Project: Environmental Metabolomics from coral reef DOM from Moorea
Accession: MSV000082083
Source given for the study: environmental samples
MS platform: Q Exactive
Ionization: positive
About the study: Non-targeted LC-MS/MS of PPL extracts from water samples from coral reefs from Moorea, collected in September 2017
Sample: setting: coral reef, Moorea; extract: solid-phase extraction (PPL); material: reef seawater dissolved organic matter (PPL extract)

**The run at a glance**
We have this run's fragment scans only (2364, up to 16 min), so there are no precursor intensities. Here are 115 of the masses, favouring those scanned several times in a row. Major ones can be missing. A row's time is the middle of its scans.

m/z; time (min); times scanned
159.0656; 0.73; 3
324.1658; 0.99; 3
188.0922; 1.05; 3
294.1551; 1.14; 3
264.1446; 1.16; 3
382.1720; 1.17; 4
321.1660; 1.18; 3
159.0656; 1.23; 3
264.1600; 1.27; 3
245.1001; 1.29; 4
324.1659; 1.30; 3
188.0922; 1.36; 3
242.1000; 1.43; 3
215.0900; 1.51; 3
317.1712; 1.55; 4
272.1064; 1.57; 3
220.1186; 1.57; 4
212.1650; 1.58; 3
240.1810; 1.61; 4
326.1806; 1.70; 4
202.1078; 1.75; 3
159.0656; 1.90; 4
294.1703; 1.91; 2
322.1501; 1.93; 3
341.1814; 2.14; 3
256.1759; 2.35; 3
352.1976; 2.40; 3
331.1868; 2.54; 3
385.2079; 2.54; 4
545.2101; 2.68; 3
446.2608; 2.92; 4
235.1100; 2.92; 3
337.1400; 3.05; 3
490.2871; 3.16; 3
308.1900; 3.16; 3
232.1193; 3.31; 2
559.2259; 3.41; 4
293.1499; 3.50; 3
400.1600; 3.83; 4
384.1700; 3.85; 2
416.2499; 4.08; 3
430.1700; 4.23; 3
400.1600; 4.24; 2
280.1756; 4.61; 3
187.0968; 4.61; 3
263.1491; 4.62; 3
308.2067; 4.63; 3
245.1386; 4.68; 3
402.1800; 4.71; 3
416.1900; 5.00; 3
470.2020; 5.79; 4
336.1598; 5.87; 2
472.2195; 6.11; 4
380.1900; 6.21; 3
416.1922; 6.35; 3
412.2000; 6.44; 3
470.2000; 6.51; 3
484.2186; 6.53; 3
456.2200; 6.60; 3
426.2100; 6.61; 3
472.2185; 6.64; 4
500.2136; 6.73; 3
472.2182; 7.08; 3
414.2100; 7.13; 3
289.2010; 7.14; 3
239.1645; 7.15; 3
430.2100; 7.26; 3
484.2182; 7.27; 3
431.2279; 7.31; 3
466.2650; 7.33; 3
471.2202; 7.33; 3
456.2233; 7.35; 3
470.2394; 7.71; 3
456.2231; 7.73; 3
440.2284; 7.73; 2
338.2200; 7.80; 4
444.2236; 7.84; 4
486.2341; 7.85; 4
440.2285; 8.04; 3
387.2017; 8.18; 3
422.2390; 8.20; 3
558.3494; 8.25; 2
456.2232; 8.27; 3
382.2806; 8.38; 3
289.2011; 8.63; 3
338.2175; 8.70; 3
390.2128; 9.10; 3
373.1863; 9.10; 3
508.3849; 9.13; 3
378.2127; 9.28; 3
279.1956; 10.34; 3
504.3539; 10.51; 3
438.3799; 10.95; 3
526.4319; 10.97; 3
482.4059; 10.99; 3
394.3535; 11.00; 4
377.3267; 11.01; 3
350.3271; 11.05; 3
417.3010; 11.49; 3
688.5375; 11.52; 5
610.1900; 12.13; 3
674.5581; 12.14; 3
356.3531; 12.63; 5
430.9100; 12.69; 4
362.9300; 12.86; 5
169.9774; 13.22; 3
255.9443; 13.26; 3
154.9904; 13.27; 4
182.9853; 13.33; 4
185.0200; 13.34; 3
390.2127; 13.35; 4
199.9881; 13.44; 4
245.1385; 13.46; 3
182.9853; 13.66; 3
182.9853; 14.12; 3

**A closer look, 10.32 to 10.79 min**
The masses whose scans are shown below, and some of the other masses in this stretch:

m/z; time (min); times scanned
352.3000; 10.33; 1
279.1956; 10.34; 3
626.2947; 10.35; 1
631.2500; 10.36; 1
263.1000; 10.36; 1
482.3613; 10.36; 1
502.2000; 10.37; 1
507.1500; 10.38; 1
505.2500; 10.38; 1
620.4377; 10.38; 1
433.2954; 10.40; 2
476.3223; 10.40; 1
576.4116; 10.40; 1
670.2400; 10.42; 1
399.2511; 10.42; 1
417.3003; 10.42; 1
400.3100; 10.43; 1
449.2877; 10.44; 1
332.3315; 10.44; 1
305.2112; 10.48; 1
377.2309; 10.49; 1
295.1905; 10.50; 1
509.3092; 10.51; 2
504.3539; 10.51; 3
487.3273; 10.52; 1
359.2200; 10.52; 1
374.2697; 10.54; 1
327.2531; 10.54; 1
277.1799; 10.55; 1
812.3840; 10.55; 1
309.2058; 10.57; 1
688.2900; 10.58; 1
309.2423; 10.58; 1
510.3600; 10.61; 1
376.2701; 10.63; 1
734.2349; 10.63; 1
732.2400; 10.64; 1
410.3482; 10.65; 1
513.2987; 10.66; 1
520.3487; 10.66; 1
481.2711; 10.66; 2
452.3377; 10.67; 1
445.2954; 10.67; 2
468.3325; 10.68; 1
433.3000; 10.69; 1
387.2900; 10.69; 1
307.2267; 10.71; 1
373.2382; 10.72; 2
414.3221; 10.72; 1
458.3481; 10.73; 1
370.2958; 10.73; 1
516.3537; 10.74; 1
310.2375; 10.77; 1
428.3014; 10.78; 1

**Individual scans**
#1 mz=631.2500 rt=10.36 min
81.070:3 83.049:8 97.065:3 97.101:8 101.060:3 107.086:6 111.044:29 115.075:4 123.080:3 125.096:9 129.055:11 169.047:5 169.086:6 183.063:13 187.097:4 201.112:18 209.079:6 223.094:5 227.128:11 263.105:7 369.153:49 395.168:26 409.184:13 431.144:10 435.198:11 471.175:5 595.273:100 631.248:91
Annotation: Best ion formula, uncertain: C28H45ClNaO12+. (p = 0.75).
Peak formulas, by exact mass:
- 631.248 C28H45ClNaO12+ (precursor)
- 595.273 C28H44NaO12+ (HCl lost)
- 471.175 C21H33ClNaO8+
- 435.198 C21H32NaO8+
- 431.144 C18H29ClNaO8+
- 409.184 C19H30NaO8+
- 395.168 C18H28NaO8+
- 369.153 C16H26NaO8+
- 227.128 C12H19O4+
- 223.094 C10H16NaO4+
- 209.079 C9H14NaO4+
- 201.112 C10H17O4+
- 187.097 C9H15O4+
- 183.063 C7H12NaO4+
- 169.086 C9H13O3+
- 169.047 C6H10NaO4+
- 129.055 C6H9O3+
- 125.096 C8H13O+
- 115.075 C6H11O2+
- 111.044 C6H7O2+
- 107.086 C8H11+
- 97.101 C7H13+
- 83.049 C5H7O+

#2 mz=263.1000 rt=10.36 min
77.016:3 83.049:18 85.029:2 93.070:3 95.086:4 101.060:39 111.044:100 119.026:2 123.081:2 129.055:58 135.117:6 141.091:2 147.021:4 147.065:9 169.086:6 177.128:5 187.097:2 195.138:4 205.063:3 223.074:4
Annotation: Low-mass fragments fit 147.065 C6H11O4+, 129.055 C6H9O3+, 111.044 C6H7O2+, 101.060 C5H9O2+, 83.049 C5H7O+. No formula scored well. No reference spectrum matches.

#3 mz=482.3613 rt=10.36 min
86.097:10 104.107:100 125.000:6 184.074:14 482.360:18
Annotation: Probably LPC O-16:0, C24H52NO6P, as [M+H]+. (p = 0.84).
Peak formulas, by exact mass:
- 482.360 C24H53NO6P+ (precursor)
- 184.074 C5H15NO4P+
- 125.000 C2H6O4P+
- 104.107 C5H14NO+
- 86.097 C5H12N+

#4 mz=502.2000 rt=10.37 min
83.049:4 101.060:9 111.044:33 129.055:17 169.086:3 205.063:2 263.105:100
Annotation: Low-mass fragments fit 129.055 C6H9O3+, 111.044 C6H7O2+, 101.060 C5H9O2+. Ranked ion formulas (unconfirmed): C26H33NO7P+, score 0.41. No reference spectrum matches.

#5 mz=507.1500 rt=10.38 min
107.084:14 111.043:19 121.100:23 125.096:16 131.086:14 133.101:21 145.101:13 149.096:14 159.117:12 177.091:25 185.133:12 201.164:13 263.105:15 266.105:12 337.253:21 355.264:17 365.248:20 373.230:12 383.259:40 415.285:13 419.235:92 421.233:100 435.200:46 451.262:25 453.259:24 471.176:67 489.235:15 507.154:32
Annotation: Low-mass fragments fit 159.117 C12H15+, 149.096 C10H13O+, 145.101 C11H13+, 133.101 C10H13+, 131.086 C10H11+, 125.096 C8H13O+. No formula scored well. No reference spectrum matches.

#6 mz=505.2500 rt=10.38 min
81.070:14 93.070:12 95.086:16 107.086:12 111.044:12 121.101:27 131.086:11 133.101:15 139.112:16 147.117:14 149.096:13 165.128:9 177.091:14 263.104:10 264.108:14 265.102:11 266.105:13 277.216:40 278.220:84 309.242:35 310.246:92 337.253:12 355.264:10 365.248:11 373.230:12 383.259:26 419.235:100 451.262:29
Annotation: Low-mass fragments fit 165.128 C11H17O+, 149.096 C10H13O+, 147.117 C11H15+, 139.112 C9H15O+, 133.101 C10H13+, 131.086 C10H11+, 121.101 C9H13+, 111.044 C6H7O2+, 107.086 C8H11+, 95.086 C7H11+, 93.070 C7H9+, 81.070 C6H9+. No formula scored well. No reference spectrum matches.

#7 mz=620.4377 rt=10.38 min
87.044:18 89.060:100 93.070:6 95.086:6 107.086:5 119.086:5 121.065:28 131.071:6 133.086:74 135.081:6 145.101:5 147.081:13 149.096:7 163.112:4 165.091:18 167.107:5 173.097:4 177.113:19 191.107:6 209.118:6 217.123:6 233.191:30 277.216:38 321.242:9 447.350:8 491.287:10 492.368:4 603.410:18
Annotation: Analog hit: Nonoxynol-9 | CCCCCCCCCc1ccc(OCCOCCOCCOCCOCCOCCOCCOCCOCCO)cc1 | [M+NH4]+ | delta -14.0157 | -CH2. 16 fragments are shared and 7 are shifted. Ion C32H62NO10+, neutral C32H58O10. Most simply one CH2 fewer (demethylated form or lower homolog), position undetermined. The formula is firmer than the structure.
Peak formulas, by exact mass:
- 603.410 C32H59O10+ (NH3 lost)
- 491.287 C24H43O10+
- 321.242 C20H33O3+
- 277.216 C18H29O2+
- 233.191 C16H25O+
- 209.118 C12H17O3+
- 191.107 C12H15O2+
- 177.113 C8H17O4+
- 165.091 C10H13O2+
- 163.112 C11H15O+
- 149.096 C10H13O+
- 147.081 C10H11O+
- 135.081 C9H11O+
- 133.086 C6H13O3+
- 131.071 C6H11O3+
- 121.065 C8H9O+
- 119.086 C9H11+
- 93.070 C7H9+
- 89.060 C4H9O2+
- 87.044 C4H7O2+

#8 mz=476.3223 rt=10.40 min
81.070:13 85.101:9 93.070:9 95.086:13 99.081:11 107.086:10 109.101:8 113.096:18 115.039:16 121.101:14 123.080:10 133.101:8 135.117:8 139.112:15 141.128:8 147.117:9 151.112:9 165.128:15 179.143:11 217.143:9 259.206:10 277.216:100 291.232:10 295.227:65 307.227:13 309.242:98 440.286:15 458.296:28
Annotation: Best ion formula, uncertain: C24H46NO8+. A better scan would help confirm this. (p = 0.75).
Peak formulas, by exact mass:
- 309.242 C19H33O3+
- 295.227 C18H31O3+
- 259.206 C18H27O+
- 217.143 C11H21O4+
- 179.143 C12H19O+
- 165.128 C11H17O+
- 151.112 C10H15O+
- 147.117 C11H15+
- 141.128 C9H17O+
- 139.112 C9H15O+
- 135.117 C10H15+
- 133.101 C10H13+
- 123.080 C8H11O+
- 121.101 C9H13+
- 115.039 C5H7O3+
- 113.096 C7H13O+
- 109.101 C8H13+
- 107.086 C8H11+
- 99.081 C6H11O+
- 95.086 C7H11+
- 93.070 C7H9+
- 85.101 C6H13+
- 81.070 C6H9+

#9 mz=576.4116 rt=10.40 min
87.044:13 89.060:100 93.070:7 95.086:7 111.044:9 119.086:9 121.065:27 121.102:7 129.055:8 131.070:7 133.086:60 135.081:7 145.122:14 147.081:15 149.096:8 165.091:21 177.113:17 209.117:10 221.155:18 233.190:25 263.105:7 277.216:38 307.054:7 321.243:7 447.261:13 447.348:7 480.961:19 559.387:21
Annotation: Tentatively CCCCCCCCc1ccc(OCCOCCOCCOCCOCCOCCOCCOCCO)cc1 or a related isomer (C30H54O9, [M+NH4]+). (p = 0.51).
Peak formulas, by exact mass:
- 447.348 C28H47O4+
- 447.261 C22H39O9+
- 277.216 C18H29O2+
- 233.190 C16H25O+
- 209.117 C12H17O3+
- 177.113 C8H17O4+
- 165.091 C10H13O2+
- 149.096 C10H13O+
- 147.081 C10H11O+
- 145.122 C8H17O2+
- 135.081 C9H11O+
- 133.086 C6H13O3+
- 131.070 C6H11O3+
- 129.055 C6H9O3+
- 121.102 C9H13+
- 121.065 C8H9O+
- 119.086 C9H11+
- 111.044 C6H7O2+
- 95.086 C7H11+
- 93.070 C7H9+
- 89.060 C4H9O2+
- 87.044 C4H7O2+
Ranked candidates for C30H54O9 [M+NH4]+:
- 0.09 CCCCCCCCc1ccc(OCCOCCOCCOCCOCCOCCOCCOCCO)cc1
- 0.09 Anapoe-X-114, CC(C)(C)CC(C)(C)c1ccc(OCCOCCOCCOCCOCCOCCOCCOCCO)cc1
- 0.82 not listed

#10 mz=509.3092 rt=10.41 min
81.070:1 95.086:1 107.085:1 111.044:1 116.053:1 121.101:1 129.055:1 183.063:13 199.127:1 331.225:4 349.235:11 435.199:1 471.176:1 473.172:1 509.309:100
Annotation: Ion C26H46NaO8+, likely [M+Na]+ of C26H46O8; structure open. (p = 0.92).
Peak formulas, by exact mass:
- 509.309 C26H46NaO8+ (precursor)
- 349.235 C19H34NaO4+
- 331.225 C19H32NaO3+
- 183.063 C7H12NaO4+
- 129.055 C6H9O3+
- 111.044 C6H7O2+
- 107.085 C8H11+
- 95.086 C7H11+
- 81.070 C6H9+

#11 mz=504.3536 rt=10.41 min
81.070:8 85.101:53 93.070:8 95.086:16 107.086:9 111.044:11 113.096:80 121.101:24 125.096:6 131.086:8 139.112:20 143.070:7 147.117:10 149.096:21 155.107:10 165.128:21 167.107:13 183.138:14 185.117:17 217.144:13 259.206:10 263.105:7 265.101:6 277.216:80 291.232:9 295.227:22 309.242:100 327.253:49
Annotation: Elutes with scan 10, and the two masses fit one molecule, C26H46O8, as [M+Na]+ there and [M+NH4]+ here. So this ion is probably C26H50NO8+.
Peak formulas, by exact mass:
- 327.253 C19H35O4+
- 309.242 C19H33O3+
- 295.227 C18H31O3+
- 277.216 C18H29O2+
- 259.206 C18H27O+
- 217.144 C11H21O4+
- 185.117 C10H17O3+
- 183.138 C11H19O2+
- 167.107 C10H15O2+
- 165.128 C11H17O+
- 155.107 C9H15O2+
- 149.096 C10H13O+
- 147.117 C11H15+
- 143.070 C7H11O3+
- 139.112 C9H15O+
- 131.086 C10H11+
- 125.096 C8H13O+
- 121.101 C9H13+
- 113.096 C7H13O+
- 111.044 C6H7O2+
- 107.086 C8H11+
- 95.086 C7H11+
- 93.070 C7H9+
- 85.101 C6H13+
- 81.070 C6H9+

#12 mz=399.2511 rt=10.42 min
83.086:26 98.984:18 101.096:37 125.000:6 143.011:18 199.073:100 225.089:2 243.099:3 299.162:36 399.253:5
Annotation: C18H39O7P, seen as [M+H]+. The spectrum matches Tri(butoxyethyl)phosphate, CCCCOCCOP(=O)(OCCOCCCC)OCCOCCCC (MSI level 2).
Peak formulas, by exact mass:
- 399.253 C18H40O7P+ (precursor)
- 299.162 C12H28O6P+ (piece *OP(=O)(OCCOCCCC)OCCOCCCC)
- 243.099 C8H20O6P+
- 225.089 C8H18O5P+
- 199.073 C6H16O5P+
- 143.011 C2H8O5P+
- 125.000 C2H6O4P+
- 101.096 C6H13O+ (piece *CCOCCCC)
- 98.984 H4O4P+
- 83.086 C6H11+

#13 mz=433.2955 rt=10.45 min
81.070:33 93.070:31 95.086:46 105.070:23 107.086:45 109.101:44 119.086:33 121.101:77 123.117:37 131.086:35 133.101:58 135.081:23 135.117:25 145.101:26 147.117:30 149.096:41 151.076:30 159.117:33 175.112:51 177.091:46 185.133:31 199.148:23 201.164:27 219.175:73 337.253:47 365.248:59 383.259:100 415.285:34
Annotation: Composition C26H41O5+; not identified further. (p = 1.00).
Peak formulas, by exact mass:
- 415.285 C26H39O4+ (H2O lost)
- 383.259 C25H35O3+
- 365.248 C25H33O2+
- 337.253 C24H33O+
- 219.175 C15H23O+
- 201.164 C15H21+
- 199.148 C15H19+
- 185.133 C14H17+
- 177.091 C11H13O2+
- 175.112 C12H15O+
- 159.117 C12H15+
- 151.076 C9H11O2+
- 149.096 C10H13O+
- 147.117 C11H15+
- 145.101 C11H13+
- 135.117 C10H15+
- 135.081 C9H11O+
- 133.101 C10H13+
- 131.086 C10H11+
- 123.117 C9H15+
- 121.101 C9H13+
- 119.086 C9H11+
- 109.101 C8H13+
- 107.086 C8H11+
- 105.070 C8H9+
- 95.086 C7H11+
- 93.070 C7H9+
- 81.070 C6H9+

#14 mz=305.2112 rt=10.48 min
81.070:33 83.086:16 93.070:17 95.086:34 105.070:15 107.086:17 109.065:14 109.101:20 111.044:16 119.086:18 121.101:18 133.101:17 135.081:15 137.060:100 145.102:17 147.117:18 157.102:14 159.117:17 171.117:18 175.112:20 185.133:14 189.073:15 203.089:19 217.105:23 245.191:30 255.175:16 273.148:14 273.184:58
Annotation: Composition C19H29O3+; not identified further. (p = 1.00).
Peak formulas, by exact mass:
- 255.175 C18H23O+
- 245.191 C17H25O+ (C2H4O2 lost)
- 185.133 C14H17+
- 175.112 C12H15O+
- 171.117 C13H15+
- 159.117 C12H15+
- 157.102 C12H13+
- 147.117 C11H15+
- 145.102 C11H13+
- 137.060 C8H9O2+
- 135.081 C9H11O+
- 133.101 C10H13+
- 121.101 C9H13+
- 119.086 C9H11+
- 111.044 C6H7O2+
- 109.101 C8H13+
- 109.065 C7H9O+
- 107.086 C8H11+
- 105.070 C8H9+
- 95.086 C7H11+
- 93.070 C7H9+
- 83.086 C6H11+
- 81.070 C6H9+

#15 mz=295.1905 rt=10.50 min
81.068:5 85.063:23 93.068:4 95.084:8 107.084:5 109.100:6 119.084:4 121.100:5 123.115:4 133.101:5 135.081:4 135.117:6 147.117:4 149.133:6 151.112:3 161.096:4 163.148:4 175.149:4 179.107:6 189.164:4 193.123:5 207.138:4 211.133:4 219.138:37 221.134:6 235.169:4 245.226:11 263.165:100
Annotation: Ion C17H27O4+, likely [M+H]+ of C17H26O4; structure open. (p = 0.93).
Peak formulas, by exact mass:
- 263.165 C16H23O3+ (CH4O lost)
- 235.169 C15H23O2+ (C2H4O2 lost)
- 219.138 C14H19O2+ (C3H8O2 lost)
- 193.123 C12H17O2+
- 179.107 C11H15O2+
- 149.133 C11H17+
- 135.117 C10H15+
- 133.101 C10H13+

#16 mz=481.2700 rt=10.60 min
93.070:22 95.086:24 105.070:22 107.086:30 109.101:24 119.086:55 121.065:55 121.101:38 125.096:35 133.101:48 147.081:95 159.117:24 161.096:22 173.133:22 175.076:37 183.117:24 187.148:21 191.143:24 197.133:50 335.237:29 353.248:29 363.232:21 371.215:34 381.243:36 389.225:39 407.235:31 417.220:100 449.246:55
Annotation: Low-mass fragments fit 173.133 C13H17+, 159.117 C12H15+, 133.101 C10H13+, 125.096 C8H13O+, 121.101 C9H13+, 121.065 C8H9O+, 119.086 C9H11+, 109.101 C8H13+, 107.086 C8H11+, 105.070 C8H9+, 95.086 C7H11+, 93.070 C7H9+. No formula scored well. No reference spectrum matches.

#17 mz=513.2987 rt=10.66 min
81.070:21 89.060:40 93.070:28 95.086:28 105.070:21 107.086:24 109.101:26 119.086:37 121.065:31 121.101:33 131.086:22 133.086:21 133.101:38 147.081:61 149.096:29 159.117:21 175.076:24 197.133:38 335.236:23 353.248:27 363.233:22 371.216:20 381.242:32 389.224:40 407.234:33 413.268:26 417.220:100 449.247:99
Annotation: Ranked ion formulas (unconfirmed): C27H46O7P+, score 0.54; C26H45N2O6S+, score 0.08. The first would be C27H45O7P as [M+H]+. If C27H46O7P+: peaks explained: 449.247 C25H38O5P+, 417.220 C24H34O4P+, 407.234 C23H36O4P+, 381.242 C25H33O3+, 363.233 C25H31O2+, 353.248 C24H33O2+, 335.236 C24H31O+, 197.133 C15H17+, 175.076 C11H11O2+, 159.117 C12H15+, 149.096 C10H13O+, 147.081 C10H11O+, 133.101 C10H13+, 131.086 C10H11+, 121.101 C9H13+, 121.065 C8H9O+, 119.086 C9H11+, 109.101 C8H13+, 107.086 C8H11+, 105.070 C8H9+, 95.086 C7H11+, 93.070 C7H9+, 81.070 C6H9+. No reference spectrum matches.

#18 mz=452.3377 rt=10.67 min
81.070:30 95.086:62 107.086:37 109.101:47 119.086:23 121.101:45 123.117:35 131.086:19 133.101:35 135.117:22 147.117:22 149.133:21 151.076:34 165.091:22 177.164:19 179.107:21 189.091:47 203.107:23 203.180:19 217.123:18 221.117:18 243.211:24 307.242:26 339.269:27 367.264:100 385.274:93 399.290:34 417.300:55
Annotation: Composition C26H46NO5+; not identified further. (p = 1.00).
Peak formulas, by exact mass:
- 417.300 C26H41O4+ (H2O + NH3 lost)
- 399.290 C26H39O3+ (2 H2O + NH3 lost)
- 385.274 C25H37O3+
- 367.264 C25H35O2+
- 339.269 C24H35O+
- 243.211 C18H27+
- 221.117 C13H17O3+
- 217.123 C14H17O2+
- 203.180 C15H23+
- 203.107 C13H15O2+
- 189.091 C12H13O2+
- 179.107 C11H15O2+
- 177.164 C13H21+
- 165.091 C10H13O2+
- 151.076 C9H11O2+
- 149.133 C11H17+
- 147.117 C11H15+
- 135.117 C10H15+
- 133.101 C10H13+
- 131.086 C10H11+
- 123.117 C9H15+
- 121.101 C9H13+
- 119.086 C9H11+
- 109.101 C8H13+
- 107.086 C8H11+
- 95.086 C7H11+
- 81.070 C6H9+

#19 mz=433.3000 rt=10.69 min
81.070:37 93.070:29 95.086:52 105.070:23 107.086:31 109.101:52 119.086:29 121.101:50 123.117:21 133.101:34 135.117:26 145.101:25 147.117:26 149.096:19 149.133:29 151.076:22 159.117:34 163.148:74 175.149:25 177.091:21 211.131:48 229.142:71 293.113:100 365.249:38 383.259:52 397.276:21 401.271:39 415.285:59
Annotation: Low-mass fragments fit 163.148 C12H19+, 159.117 C12H15+, 151.076 C9H11O2+, 149.133 C11H17+, 149.096 C10H13O+, 147.117 C11H15+, 145.101 C11H13+, 135.117 C10H15+, 133.101 C10H13+, 123.117 C9H15+, 121.101 C9H13+, 119.086 C9H11+, 109.101 C8H13+, 107.086 C8H11+, 105.070 C8H9+, 95.086 C7H11+, 93.070 C7H9+, 81.070 C6H9+. No formula scored well. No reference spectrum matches.

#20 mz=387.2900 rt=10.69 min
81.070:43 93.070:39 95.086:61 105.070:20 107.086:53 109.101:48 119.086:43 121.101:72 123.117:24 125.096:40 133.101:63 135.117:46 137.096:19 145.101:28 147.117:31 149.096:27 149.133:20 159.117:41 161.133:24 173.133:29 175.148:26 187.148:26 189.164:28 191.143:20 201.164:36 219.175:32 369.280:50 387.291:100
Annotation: Composition C25H39O3+; not identified further. (p = 1.00).
Peak formulas, by exact mass:
- 387.291 C25H39O3+ (precursor)
- 369.280 C25H37O2+ (H2O lost)
- 219.175 C15H23O+
- 201.164 C15H21+
- 191.143 C13H19O+
- 189.164 C14H21+
- 187.148 C14H19+
- 175.148 C13H19+
- 173.133 C13H17+
- 161.133 C12H17+
- 159.117 C12H15+
- 149.133 C11H17+
- 149.096 C10H13O+
- 147.117 C11H15+
- 145.101 C11H13+
- 137.096 C9H13O+
- 135.117 C10H15+
- 133.101 C10H13+
- 125.096 C8H13O+
- 123.117 C9H15+
- 121.101 C9H13+
- 119.086 C9H11+
- 109.101 C8H13+
- 107.086 C8H11+
- 105.070 C8H9+
- 95.086 C7H11+
- 93.070 C7H9+
- 81.070 C6H9+

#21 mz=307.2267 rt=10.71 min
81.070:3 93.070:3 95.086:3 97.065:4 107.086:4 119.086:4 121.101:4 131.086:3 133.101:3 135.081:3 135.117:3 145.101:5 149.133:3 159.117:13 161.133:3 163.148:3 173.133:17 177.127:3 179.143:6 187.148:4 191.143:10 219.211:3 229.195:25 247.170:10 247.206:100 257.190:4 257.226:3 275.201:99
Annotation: Ion C19H31O3+, likely [M+H]+ of C19H30O3; structure open. (p = 0.88).
Peak formulas, by exact mass:
- 275.201 C18H27O2+ (CH4O lost)
- 247.206 C17H27O+ (C2H4O2 lost)
- 247.170 C16H23O2+ (C3H8O lost)
- 229.195 C17H25+ (C2H6O3 lost)
- 191.143 C13H19O+
- 187.148 C14H19+
- 179.143 C12H19O+
- 173.133 C13H17+
- 159.117 C12H15+
- 145.101 C11H13+
- 119.086 C9H11+
- 97.065 C6H9O+

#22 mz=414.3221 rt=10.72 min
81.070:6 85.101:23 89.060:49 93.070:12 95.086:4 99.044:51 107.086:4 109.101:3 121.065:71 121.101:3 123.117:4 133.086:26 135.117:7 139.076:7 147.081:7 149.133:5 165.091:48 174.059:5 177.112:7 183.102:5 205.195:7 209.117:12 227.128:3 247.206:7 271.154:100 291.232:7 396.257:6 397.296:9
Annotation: Ion C23H44NO5+, likely [M+NH4]+ of C23H40O5; structure open. (p = 0.97).
Peak formulas, by exact mass:
- 397.296 C23H41O5+ (NH3 lost)
- 271.154 C14H23O5+
- 209.117 C12H17O3+
- 205.195 C15H25+
- 183.102 C10H15O3+
- 165.091 C10H13O2+
- 149.133 C11H17+
- 147.081 C10H11O+
- 139.076 C8H11O2+
- 135.117 C10H15+
- 123.117 C9H15+
- 121.065 C8H9O+
- 99.044 C5H7O2+
- 95.086 C7H11+
- 93.070 C7H9+
- 85.101 C6H13+
- 81.070 C6H9+

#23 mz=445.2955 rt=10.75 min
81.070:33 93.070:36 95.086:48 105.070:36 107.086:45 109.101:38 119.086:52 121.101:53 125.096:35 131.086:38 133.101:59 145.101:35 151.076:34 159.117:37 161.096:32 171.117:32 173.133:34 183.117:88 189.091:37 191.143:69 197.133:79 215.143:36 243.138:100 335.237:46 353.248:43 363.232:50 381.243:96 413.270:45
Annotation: Composition C27H41O5+; not identified further. (p = 1.00).
Peak formulas, by exact mass:
- 413.270 C26H37O4+ (CH4O lost)
- 381.243 C25H33O3+
- 363.232 C25H31O2+
- 353.248 C24H33O2+ (C3H8O3 lost)
- 335.237 C24H31O+
- 243.138 C16H19O2+
- 215.143 C15H19O+
- 197.133 C15H17+
- 191.143 C13H19O+
- 189.091 C12H13O2+
- 183.117 C14H15+
- 173.133 C13H17+
- 171.117 C13H15+
- 161.096 C11H13O+
- 159.117 C12H15+
- 151.076 C9H11O2+
- 145.101 C11H13+
- 133.101 C10H13+
- 131.086 C10H11+
- 125.096 C8H13O+
- 121.101 C9H13+
- 119.086 C9H11+
- 109.101 C8H13+
- 107.086 C8H11+
- 105.070 C8H9+
- 95.086 C7H11+
- 93.070 C7H9+
- 81.070 C6H9+

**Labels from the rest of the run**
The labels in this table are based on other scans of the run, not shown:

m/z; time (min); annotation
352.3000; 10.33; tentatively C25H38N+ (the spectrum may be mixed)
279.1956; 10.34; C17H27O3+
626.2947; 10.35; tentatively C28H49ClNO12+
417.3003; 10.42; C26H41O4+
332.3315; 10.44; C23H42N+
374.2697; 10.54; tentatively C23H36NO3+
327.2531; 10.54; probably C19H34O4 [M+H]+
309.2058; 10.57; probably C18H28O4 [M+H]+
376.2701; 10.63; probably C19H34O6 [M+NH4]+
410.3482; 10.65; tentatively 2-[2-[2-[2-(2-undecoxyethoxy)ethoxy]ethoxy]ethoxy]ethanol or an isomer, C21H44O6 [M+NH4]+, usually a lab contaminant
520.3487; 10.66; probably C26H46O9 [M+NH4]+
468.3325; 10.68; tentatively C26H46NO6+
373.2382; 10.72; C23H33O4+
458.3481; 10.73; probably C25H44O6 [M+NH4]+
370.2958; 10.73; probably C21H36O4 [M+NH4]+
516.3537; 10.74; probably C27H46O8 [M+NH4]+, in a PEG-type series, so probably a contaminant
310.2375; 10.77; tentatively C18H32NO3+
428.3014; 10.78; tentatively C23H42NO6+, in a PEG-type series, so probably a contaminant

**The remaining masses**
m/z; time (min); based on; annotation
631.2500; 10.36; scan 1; tentatively C28H45ClNaO12+
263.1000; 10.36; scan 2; no label
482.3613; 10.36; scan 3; likely LPC O-16:0, C24H52NO6P [M+H]+
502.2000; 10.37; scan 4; no label
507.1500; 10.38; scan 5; no label
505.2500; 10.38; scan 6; no label
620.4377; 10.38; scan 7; probably C32H58O10 [M+NH4]+
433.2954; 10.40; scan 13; C26H41O5+
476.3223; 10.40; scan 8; tentatively C24H46NO8+
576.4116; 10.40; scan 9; tentatively CCCCCCCCc1ccc(OCCOCCOCCOCCOCCOCCOCCOCCO)cc1 or an isomer, C30H54O9 [M+NH4]+, usually a lab contaminant
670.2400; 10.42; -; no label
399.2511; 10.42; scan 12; putatively Tri(butoxyethyl)phosphate, C18H39O7P [M+H]+, usually a lab contaminant
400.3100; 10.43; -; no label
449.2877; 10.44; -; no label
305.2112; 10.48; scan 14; C19H29O3+
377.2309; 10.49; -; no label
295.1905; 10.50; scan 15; probably C17H26O4 [M+H]+
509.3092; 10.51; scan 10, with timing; probably [M+Na]+ of the molecule that gives 504.3539 (C26H46O8)
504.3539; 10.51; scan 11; probably C26H46O8 [M+NH4]+
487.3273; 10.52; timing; probably [M+H]+ of the molecule that gives 504.3539 (C26H46O8)
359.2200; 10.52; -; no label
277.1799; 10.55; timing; probably [M+H-H2O]+ of the molecule that gives 295.1905 (C17H26O4)
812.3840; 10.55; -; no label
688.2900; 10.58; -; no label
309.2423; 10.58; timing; probably [M+H-H2O]+ of the molecule that gives 327.2531 (C19H34O4)
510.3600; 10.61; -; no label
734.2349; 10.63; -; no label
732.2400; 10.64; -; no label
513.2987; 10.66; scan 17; no label
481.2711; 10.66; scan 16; no label
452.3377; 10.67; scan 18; C26H46NO5+
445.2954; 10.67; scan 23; C27H41O5+
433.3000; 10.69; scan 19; no label
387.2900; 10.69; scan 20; C25H39O3+
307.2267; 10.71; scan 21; probably C19H30O3 [M+H]+
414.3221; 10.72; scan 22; probably C23H40O5 [M+NH4]+

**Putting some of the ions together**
- At 10.50 min, 2 masses probably come from one molecule, C17H26O4: 295.1905 [M+H]+ and 277.1799 [M+H-H2O]+.
- At 10.51 min, 3 masses probably come from one molecule, C26H46O8: 504.3539 [M+NH4]+, 487.3273 [M+H]+ and 509.3092 [M+Na]+.
- At 10.54 min, 2 masses probably come from one molecule, C19H34O4: 327.2531 [M+H]+ and 309.2423 [M+H-H2O]+.